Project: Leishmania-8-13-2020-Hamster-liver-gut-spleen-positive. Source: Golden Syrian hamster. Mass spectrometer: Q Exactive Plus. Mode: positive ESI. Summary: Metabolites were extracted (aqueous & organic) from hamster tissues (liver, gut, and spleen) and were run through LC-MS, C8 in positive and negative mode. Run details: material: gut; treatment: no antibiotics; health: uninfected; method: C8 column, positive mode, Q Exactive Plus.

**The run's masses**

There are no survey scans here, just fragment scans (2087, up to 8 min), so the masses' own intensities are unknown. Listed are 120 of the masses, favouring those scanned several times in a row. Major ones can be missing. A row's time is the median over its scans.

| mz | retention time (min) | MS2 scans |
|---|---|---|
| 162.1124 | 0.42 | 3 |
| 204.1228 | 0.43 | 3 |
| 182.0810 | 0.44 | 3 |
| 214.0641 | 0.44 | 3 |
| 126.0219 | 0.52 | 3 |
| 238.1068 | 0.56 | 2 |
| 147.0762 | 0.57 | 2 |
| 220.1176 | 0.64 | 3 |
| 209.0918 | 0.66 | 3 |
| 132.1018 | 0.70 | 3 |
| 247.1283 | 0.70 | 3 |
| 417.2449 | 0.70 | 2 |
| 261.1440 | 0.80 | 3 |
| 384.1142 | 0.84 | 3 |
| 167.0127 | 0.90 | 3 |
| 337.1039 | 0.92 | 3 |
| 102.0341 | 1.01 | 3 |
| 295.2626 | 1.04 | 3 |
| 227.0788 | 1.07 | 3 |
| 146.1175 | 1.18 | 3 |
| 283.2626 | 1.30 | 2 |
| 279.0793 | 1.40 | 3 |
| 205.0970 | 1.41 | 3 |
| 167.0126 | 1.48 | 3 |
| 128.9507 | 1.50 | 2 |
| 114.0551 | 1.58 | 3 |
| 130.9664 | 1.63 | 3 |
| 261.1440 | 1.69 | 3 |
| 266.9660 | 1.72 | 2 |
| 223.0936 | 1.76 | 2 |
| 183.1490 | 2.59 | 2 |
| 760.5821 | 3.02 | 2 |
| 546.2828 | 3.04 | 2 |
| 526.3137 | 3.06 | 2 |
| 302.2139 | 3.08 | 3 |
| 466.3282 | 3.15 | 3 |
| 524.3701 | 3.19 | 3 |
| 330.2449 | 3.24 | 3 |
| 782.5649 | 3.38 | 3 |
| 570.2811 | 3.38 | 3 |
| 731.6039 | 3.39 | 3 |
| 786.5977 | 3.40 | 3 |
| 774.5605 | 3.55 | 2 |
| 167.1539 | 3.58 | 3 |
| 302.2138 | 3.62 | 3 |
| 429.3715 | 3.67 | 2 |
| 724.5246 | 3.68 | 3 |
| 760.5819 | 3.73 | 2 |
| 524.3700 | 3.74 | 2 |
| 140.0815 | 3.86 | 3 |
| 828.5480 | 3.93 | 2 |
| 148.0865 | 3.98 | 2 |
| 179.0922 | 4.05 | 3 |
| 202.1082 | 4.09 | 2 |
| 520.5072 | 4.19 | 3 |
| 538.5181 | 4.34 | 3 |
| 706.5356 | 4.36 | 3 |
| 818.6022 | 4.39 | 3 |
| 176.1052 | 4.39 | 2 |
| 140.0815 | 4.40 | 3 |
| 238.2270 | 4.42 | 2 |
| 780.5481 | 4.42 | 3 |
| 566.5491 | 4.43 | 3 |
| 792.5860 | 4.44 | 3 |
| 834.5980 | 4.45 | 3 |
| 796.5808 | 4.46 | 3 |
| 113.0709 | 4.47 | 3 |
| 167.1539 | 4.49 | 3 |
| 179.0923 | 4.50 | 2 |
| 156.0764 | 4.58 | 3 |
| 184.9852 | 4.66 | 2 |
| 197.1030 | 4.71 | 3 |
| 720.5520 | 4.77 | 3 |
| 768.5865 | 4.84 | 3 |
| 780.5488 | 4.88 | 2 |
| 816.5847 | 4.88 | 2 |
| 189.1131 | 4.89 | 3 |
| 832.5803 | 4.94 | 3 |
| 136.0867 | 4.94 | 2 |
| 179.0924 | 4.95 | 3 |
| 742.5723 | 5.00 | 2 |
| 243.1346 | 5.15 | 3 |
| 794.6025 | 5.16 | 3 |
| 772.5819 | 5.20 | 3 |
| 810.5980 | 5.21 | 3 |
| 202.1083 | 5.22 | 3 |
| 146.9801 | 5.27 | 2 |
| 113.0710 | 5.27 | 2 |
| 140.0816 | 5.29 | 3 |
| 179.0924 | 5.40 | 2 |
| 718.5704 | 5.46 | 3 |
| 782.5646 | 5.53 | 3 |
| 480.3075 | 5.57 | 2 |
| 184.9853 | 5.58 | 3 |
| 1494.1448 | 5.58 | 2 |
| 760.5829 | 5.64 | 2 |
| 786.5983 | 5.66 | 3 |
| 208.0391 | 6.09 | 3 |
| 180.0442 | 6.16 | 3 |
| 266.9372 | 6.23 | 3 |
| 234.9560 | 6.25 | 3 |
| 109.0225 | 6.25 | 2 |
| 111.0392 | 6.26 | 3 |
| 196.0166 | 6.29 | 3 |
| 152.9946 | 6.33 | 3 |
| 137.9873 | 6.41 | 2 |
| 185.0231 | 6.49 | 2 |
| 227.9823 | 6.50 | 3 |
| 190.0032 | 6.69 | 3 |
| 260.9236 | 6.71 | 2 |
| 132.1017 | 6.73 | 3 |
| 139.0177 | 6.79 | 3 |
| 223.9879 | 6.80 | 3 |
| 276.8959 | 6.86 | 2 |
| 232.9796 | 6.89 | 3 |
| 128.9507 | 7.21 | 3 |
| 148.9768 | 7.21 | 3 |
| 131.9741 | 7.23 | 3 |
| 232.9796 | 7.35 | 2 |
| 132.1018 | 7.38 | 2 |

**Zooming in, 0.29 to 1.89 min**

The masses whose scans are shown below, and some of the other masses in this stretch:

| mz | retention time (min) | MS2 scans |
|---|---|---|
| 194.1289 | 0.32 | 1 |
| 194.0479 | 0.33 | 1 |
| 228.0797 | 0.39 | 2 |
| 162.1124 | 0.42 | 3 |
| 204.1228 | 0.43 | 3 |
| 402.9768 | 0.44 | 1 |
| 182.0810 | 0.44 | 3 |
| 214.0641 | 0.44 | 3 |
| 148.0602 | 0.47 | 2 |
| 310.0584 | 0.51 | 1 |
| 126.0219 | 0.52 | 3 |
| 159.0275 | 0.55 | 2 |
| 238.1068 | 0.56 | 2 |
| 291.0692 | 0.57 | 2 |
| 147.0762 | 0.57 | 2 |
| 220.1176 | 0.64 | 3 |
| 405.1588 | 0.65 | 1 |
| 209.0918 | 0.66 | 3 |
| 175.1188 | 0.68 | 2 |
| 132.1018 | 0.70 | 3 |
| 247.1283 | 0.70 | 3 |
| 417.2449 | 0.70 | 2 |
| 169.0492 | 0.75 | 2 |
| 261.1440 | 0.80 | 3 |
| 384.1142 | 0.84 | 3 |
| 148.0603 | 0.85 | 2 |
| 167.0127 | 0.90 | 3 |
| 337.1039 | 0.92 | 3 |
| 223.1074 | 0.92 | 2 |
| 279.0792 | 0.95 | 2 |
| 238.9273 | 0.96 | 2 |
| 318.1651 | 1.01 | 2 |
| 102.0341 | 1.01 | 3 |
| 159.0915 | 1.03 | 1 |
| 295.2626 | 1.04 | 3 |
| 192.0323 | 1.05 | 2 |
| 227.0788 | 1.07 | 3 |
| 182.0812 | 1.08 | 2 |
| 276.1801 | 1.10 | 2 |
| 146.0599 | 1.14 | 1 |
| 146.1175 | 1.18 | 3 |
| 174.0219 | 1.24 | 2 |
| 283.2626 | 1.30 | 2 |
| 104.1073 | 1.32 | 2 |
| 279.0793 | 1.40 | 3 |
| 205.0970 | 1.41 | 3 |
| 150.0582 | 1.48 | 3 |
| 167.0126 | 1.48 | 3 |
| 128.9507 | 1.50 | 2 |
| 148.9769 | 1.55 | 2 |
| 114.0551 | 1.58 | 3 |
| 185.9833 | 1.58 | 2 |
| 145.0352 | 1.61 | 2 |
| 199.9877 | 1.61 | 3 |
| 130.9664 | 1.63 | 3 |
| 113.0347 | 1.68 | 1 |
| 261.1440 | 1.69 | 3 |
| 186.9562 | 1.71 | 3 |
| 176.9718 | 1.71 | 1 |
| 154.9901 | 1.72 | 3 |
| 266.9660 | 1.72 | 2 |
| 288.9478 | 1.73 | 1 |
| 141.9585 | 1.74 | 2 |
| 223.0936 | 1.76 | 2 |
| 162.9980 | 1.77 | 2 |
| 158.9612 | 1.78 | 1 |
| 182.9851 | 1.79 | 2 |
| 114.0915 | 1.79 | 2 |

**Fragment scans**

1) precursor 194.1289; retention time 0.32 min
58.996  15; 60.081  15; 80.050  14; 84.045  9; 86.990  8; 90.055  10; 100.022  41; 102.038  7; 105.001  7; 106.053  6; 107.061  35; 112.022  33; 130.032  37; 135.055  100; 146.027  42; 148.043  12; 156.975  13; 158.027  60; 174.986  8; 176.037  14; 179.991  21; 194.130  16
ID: Losses from the precursor: C3H9N to 135.055. Fragments with one fitting formula: 107.061 C6H7N2+, 84.045 C4H6NO+, 80.050 C5H6N+, 60.081 C3H10N+. Formula: undetermined. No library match.

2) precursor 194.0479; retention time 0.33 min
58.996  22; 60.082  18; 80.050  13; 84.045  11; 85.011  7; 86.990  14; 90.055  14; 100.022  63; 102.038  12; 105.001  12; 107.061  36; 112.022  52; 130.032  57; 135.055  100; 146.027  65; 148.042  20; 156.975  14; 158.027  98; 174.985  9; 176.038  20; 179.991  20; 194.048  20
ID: Likely formula C6H11NO4S ([M+H]+, ion C6H12NO4S+).
Chance of each structure for C6H11NO4S [M+H]+:
  2-(1,2-dihydroxyethyl)-1,3-thiazolidine-4-carboxylic acid, O=C(O)C1CSC(C(O)CO)N1, p=0.15
  O=C(O)C1CSC(O)C(CO)N1 (in silico), p=0.03
  none of these, p=0.82
Assigned peaks:
  58.996 = C2H3S+
  60.082 = C3H10N+
  80.050 = C5H6N+
  84.045 = C4H6NO+
  85.011 = C4H5S+
  86.990 = C3H3OS+
  90.055 = C3H8NO2+
  100.022 = C4H6NS+ (loss of C2H6O4)
  102.038 = C4H8NS+ (loss of C2H4O4)
  105.001 = C3H5O2S+ (loss of C3H7NO2)
  112.022 = C5H6NS+
  130.032 = C5H8NOS+ (loss of CH2O2 + H2O)
  146.027 = C5H8NO2S+ (loss of CH4O2)
  148.042 = C5H10NO2S+ (loss of CH2O2)
  158.027 = C6H8NO2S+ (loss of 2 H2O)
  176.038 = C6H10NO3S+ (loss of H2O)
  194.048 = C6H12NO4S+ (precursor)

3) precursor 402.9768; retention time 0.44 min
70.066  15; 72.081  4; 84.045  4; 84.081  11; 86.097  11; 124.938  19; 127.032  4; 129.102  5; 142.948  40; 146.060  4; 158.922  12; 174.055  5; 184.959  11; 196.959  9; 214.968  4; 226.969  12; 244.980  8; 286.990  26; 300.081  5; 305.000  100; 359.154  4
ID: Losses from the precursor: H3PO4 to 305.000. Fragments with one fitting formula: 86.097 C5H12N+, 84.081 C5H10N+, 70.066 C4H8N+. Often a marker: 70.066 (proline immonium); isomers are possible. Formula: undetermined. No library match.

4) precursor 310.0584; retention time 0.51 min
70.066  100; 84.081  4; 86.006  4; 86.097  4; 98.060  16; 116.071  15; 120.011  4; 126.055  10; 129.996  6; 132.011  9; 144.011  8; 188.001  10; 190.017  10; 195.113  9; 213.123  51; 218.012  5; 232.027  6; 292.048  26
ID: Losses from the precursor: H2O to 292.048. Fragments with one fitting formula: 126.055 C6H8NO2+, 116.071 C5H10NO2+, 98.060 C5H8NO+, 70.066 C4H8N+. Often a marker: 70.066 (proline immonium); isomers are possible. Formula: undetermined. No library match.

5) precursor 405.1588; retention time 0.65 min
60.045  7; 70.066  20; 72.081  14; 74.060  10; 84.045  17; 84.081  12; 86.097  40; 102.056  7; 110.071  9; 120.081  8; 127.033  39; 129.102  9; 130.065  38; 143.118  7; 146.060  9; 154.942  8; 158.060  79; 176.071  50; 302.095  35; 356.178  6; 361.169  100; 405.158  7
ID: Fragments with one fitting formula: 130.065 C9H8N+, 120.081 C8H10N+, 110.071 C5H8N3+, 102.056 C4H8NO2+, 86.097 C5H12N+, 84.081 C5H10N+, 84.045 C4H6NO+, 74.060 C3H8NO+, 72.081 C4H10N+, 70.066 C4H8N+, 60.045 C2H6NO+. Often a marker: 130.065 (indole methylene), 86.097 (leucine or isoleucine immonium), 84.045 (glutamate or glutamine fragment); isomers are possible. Candidate ion formulas, none certain: C19H25N4O4S+, score 0.23. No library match.

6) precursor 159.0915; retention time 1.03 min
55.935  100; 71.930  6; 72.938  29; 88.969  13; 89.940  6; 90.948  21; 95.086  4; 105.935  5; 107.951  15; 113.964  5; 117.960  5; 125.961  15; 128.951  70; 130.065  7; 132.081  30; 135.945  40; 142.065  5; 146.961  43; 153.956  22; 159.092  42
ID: Reads as inorganic or metal-containing ion.

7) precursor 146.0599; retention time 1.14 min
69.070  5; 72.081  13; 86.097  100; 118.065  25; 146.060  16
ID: Composition C9H8NO+; not identified further. Some main peaks are unassigned, so the spectrum may be mixed.

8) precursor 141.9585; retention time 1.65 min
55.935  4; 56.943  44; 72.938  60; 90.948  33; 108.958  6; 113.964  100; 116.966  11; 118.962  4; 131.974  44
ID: Reads as inorganic or metal-containing ion.

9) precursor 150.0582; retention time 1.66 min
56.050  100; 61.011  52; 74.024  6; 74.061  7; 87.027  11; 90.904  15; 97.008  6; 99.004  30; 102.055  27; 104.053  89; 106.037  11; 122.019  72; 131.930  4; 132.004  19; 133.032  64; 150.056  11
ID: Likely Methionine, CSCCC(N)C(=O)O (C5H11NO2S, [M+H]+). Class: Carboxylic acids and derivatives.
Chance of each structure for C5H11NO2S [M+H]+:
  Methionine, CSCCC(N)C(=O)O, p=0.76
  none of these, p=0.24
Assigned peaks:
  56.050 = C3H6N+ (loss of C2H6O2S)
  61.011 = C2H5S+ (loss of C3H7NO2)
  74.024 = C2H4NO2+ (loss of C3H8S)
  74.061 = C3H8NO+ (loss of C2H4OS)
  87.027 = C4H7S+ (loss of CH5NO2)
  102.055 = C4H8NO2+ (loss of CH4S)
  104.053 = C4H10NS+ (loss of CH2O2)
  133.032 = C5H9O2S+ (loss of NH3)

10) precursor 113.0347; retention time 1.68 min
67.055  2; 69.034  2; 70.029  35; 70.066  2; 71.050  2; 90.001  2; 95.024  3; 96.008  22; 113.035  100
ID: [M+H]+ of C4H4N2O2; best candidate, uncertain: Uracil, O=c1cc[nH]c(=O)[nH]1. Class: Diazines.
Chance of each structure for C4H4N2O2 [M+H]+:
  Uracil, O=c1cc[nH]c(=O)[nH]1, p=0.67
  none of these, p=0.33
Assigned peaks:
  70.029 = C3H4NO+ (loss of HNCO)
  95.024 = C4H3N2O+ (loss of H2O)
  96.008 = C4H2NO2+ (loss of NH3)
  113.035 = C4H5N2O2+ (precursor)

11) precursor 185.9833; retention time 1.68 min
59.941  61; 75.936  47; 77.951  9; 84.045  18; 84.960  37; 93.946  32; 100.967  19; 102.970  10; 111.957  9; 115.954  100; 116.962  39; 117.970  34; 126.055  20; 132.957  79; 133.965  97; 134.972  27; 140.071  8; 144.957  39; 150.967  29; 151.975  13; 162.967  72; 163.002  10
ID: Reads as inorganic or metal-containing ion.

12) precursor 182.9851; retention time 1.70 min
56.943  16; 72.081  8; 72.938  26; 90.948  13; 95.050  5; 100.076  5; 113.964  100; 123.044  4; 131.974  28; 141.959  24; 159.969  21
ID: Reads as inorganic or metal-containing ion.

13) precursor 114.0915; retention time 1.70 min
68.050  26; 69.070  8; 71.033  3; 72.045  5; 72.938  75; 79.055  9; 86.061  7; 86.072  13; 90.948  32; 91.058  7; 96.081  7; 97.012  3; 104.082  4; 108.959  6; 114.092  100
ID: Likely formula C6H11NO ([M+H]+, ion C6H12NO+).

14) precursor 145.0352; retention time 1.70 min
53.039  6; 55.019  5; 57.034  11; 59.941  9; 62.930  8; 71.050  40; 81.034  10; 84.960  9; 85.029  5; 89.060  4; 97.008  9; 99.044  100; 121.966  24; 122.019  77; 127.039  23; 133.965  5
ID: Formula: undetermined. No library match.

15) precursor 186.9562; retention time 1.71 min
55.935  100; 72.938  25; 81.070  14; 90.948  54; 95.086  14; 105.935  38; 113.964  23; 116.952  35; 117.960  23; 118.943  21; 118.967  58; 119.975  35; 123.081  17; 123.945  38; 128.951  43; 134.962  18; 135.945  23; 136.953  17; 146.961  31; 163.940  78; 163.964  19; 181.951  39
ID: Reads as inorganic or metal-containing ion.

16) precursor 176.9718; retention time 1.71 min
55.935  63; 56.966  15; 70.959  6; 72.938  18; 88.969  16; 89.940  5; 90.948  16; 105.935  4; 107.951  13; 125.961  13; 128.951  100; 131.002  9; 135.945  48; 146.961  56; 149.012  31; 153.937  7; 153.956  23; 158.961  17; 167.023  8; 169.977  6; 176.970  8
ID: Reads as inorganic or metal-containing ion.

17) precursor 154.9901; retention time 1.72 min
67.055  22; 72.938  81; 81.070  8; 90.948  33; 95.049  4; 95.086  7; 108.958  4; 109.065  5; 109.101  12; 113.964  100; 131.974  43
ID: Reads as inorganic or metal-containing ion.

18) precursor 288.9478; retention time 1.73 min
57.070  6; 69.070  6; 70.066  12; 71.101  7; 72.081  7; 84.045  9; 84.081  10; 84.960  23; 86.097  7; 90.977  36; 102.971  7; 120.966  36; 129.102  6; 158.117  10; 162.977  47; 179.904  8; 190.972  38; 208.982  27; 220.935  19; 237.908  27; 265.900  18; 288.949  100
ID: Losses from the precursor: HPO3 to 208.982, H3PO4 to 190.972. Fragments with one fitting formula: 86.097 C5H12N+, 84.081 C5H10N+, 84.045 C4H6NO+, 72.081 C4H10N+, 70.066 C4H8N+, 69.070 C5H9+, 57.070 C4H9+. Often a marker: 86.097 (leucine or isoleucine immonium), 84.081 (lysine or pipecolate immonium), 84.045 (glutamate or glutamine fragment); isomers are possible. Formula: undetermined. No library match.

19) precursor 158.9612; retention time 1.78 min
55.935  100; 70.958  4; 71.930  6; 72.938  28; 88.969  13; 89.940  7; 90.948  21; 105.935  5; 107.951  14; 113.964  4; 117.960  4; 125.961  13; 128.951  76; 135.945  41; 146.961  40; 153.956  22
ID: Reads as inorganic or metal-containing ion.

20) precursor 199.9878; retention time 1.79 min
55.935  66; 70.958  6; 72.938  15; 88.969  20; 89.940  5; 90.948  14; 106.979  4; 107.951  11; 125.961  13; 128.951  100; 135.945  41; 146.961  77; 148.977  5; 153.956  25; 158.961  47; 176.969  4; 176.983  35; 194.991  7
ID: Reads as inorganic or metal-containing ion.

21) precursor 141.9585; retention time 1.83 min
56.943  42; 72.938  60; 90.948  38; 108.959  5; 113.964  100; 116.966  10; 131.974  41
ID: Reads as inorganic or metal-containing ion.

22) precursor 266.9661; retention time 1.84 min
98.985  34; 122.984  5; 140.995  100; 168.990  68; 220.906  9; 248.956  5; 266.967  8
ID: Tentatively 2,3-Bisphosphoglyceric acid, O=C(O)C(COP(=O)(O)O)OP(=O)(O)O or a related isomer (C3H8O10P2, [M+H]+). Class: Organic phosphonic acids and derivatives.
Chance of each structure for C3H8O10P2 [M+H]+:
  2,3-Bisphosphoglyceric acid, O=C(O)C(COP(=O)(O)O)OP(=O)(O)O, p=0.48
  1,3-Bisphosphoglyceric acid, O=C(OP(=O)(O)O)C(O)COP(=O)(O)O, p=0.09
  (1,2-dihydroxy-3-oxo-3-phosphonooxypropyl)phosphonic acid, O=C(OP(=O)(O)O)C(O)C(O)P(=O)(O)O, p=0.03
  none of these, p=0.40
Assigned peaks:
  98.985 = H4O4P+
  122.984 = C2H4O4P+
  140.995 = C2H6O5P+
  168.990 = C3H6O6P+ (loss of H3PO4)
  248.956 = C3H7O9P2+ (loss of H2O)
  266.967 = C3H9O10P2+ (precursor)

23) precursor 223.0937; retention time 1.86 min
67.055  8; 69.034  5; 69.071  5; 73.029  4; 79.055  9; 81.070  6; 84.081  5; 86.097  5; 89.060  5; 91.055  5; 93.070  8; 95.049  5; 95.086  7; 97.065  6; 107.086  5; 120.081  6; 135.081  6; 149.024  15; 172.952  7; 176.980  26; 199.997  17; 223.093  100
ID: Fragments with one fitting formula: 120.081 C8H10N+, 107.086 C8H11+, 97.065 C6H9O+, 95.086 C7H11+, 95.049 C6H7O+, 93.070 C7H9+, 89.060 C4H9O2+, 84.081 C5H10N+, 81.070 C6H9+, 79.055 C6H7+, 73.029 C3H5O2+, 69.071 C5H9+, 69.034 C4H5O+, 67.055 C5H7+. Often a marker: 120.081 (phenylalanine immonium), 89.060 (polyethylene glycol unit), 84.081 (lysine or pipecolate immonium); isomers are possible. Formula: undetermined. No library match.

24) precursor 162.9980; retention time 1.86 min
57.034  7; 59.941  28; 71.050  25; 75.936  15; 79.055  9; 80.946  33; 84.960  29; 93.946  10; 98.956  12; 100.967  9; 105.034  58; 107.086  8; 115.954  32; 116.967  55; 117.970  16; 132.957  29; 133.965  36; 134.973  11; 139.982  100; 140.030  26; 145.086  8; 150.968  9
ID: Reads as inorganic or metal-containing ion.

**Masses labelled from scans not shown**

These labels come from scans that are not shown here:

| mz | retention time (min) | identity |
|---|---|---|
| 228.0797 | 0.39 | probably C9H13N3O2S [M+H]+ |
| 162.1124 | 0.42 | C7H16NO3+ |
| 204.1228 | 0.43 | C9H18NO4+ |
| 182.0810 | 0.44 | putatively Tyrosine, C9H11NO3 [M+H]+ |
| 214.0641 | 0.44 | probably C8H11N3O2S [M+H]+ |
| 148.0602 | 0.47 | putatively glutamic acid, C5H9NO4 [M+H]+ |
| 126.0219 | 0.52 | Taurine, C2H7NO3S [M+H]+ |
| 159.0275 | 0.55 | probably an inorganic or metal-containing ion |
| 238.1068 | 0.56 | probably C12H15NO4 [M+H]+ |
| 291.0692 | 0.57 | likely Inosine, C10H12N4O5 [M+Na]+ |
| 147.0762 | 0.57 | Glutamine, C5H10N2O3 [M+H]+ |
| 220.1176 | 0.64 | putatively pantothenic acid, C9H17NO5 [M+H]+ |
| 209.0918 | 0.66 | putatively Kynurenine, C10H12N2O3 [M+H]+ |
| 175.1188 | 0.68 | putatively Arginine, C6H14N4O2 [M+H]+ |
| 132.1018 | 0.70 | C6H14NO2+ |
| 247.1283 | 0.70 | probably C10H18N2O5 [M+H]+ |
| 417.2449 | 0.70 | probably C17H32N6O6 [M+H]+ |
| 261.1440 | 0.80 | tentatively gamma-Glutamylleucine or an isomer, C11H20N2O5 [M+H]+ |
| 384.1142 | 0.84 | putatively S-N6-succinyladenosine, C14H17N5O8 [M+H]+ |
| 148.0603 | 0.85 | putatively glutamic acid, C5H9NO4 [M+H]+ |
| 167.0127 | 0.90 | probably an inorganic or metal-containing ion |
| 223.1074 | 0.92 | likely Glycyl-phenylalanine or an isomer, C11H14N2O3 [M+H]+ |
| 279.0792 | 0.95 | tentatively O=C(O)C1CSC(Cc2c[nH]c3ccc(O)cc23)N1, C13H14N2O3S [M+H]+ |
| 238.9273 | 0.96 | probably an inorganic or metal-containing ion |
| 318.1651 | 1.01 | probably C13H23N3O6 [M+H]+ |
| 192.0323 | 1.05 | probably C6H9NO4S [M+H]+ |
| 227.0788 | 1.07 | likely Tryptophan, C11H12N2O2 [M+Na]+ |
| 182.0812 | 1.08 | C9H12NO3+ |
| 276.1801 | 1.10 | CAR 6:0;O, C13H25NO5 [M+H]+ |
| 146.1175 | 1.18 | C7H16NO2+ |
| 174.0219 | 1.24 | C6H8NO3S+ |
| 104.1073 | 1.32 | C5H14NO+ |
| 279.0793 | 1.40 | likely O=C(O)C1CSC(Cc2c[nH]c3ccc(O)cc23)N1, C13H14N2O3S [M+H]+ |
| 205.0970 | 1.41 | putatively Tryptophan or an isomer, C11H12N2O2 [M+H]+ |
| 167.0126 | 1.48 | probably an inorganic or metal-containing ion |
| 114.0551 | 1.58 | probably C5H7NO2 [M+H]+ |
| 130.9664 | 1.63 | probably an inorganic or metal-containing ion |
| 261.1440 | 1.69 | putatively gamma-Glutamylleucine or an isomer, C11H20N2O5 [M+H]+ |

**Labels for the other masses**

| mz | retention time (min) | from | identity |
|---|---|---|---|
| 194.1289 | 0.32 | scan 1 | unassigned |
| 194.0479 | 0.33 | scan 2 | probably C6H11NO4S [M+H]+ |
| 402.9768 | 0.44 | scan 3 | unassigned |
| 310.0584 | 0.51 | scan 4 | unassigned |
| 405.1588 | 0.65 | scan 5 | unassigned |
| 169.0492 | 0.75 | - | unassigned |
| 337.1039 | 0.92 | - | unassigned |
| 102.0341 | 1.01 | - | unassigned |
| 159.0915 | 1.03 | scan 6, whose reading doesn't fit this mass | unassigned |
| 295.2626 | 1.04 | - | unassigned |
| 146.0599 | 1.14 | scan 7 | probably C9H8NO+ (the spectrum may be mixed) |
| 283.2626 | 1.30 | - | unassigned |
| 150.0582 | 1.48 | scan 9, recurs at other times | likely Methionine, C5H11NO2S [M+H]+ (perhaps background, or a peak's tail) |
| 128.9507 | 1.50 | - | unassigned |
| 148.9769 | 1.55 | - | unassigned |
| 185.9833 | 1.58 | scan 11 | probably an inorganic or metal-containing ion |
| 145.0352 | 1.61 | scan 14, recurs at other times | unassigned (perhaps background, or a peak's tail) |
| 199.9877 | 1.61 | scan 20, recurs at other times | probably an inorganic or metal-containing ion (perhaps background, or a peak's tail) |
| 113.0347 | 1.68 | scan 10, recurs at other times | tentatively Uracil, C4H4N2O2 [M+H]+ (perhaps background, or a peak's tail) |
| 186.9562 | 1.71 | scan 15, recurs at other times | probably an inorganic or metal-containing ion (perhaps background, or a peak's tail) |
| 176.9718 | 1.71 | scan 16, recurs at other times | probably an inorganic or metal-containing ion (perhaps background, or a peak's tail) |
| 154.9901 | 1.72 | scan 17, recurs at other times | probably an inorganic or metal-containing ion (perhaps background, or a peak's tail) |
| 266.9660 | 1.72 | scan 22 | tentatively 2,3-Bisphosphoglyceric acid or an isomer, C3H8O10P2 [M+H]+ |
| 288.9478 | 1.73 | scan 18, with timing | probably [M+Na]+ of the molecule that gives 266.9660 (tentatively 2,3-Bisphosphoglyceric acid or an isomer) |
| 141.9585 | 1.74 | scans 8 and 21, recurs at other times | probably an inorganic or metal-containing ion (perhaps background, or a peak's tail) |
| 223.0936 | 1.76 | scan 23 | unassigned |
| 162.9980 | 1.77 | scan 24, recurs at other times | probably an inorganic or metal-containing ion (perhaps background, or a peak's tail) |
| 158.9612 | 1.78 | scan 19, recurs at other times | probably an inorganic or metal-containing ion (perhaps background, or a peak's tail) |
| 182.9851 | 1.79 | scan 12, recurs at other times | probably an inorganic or metal-containing ion (perhaps background, or a peak's tail) |
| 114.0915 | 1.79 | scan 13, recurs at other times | probably C6H11NO [M+H]+ (perhaps background, or a peak's tail) |

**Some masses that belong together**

- At 1.72 min, 2 masses probably come from one molecule, tentatively 2,3-Bisphosphoglyceric acid or an isomer (C3H8O10P2): 266.9660 [M+H]+ and 288.9478 [M+Na]+.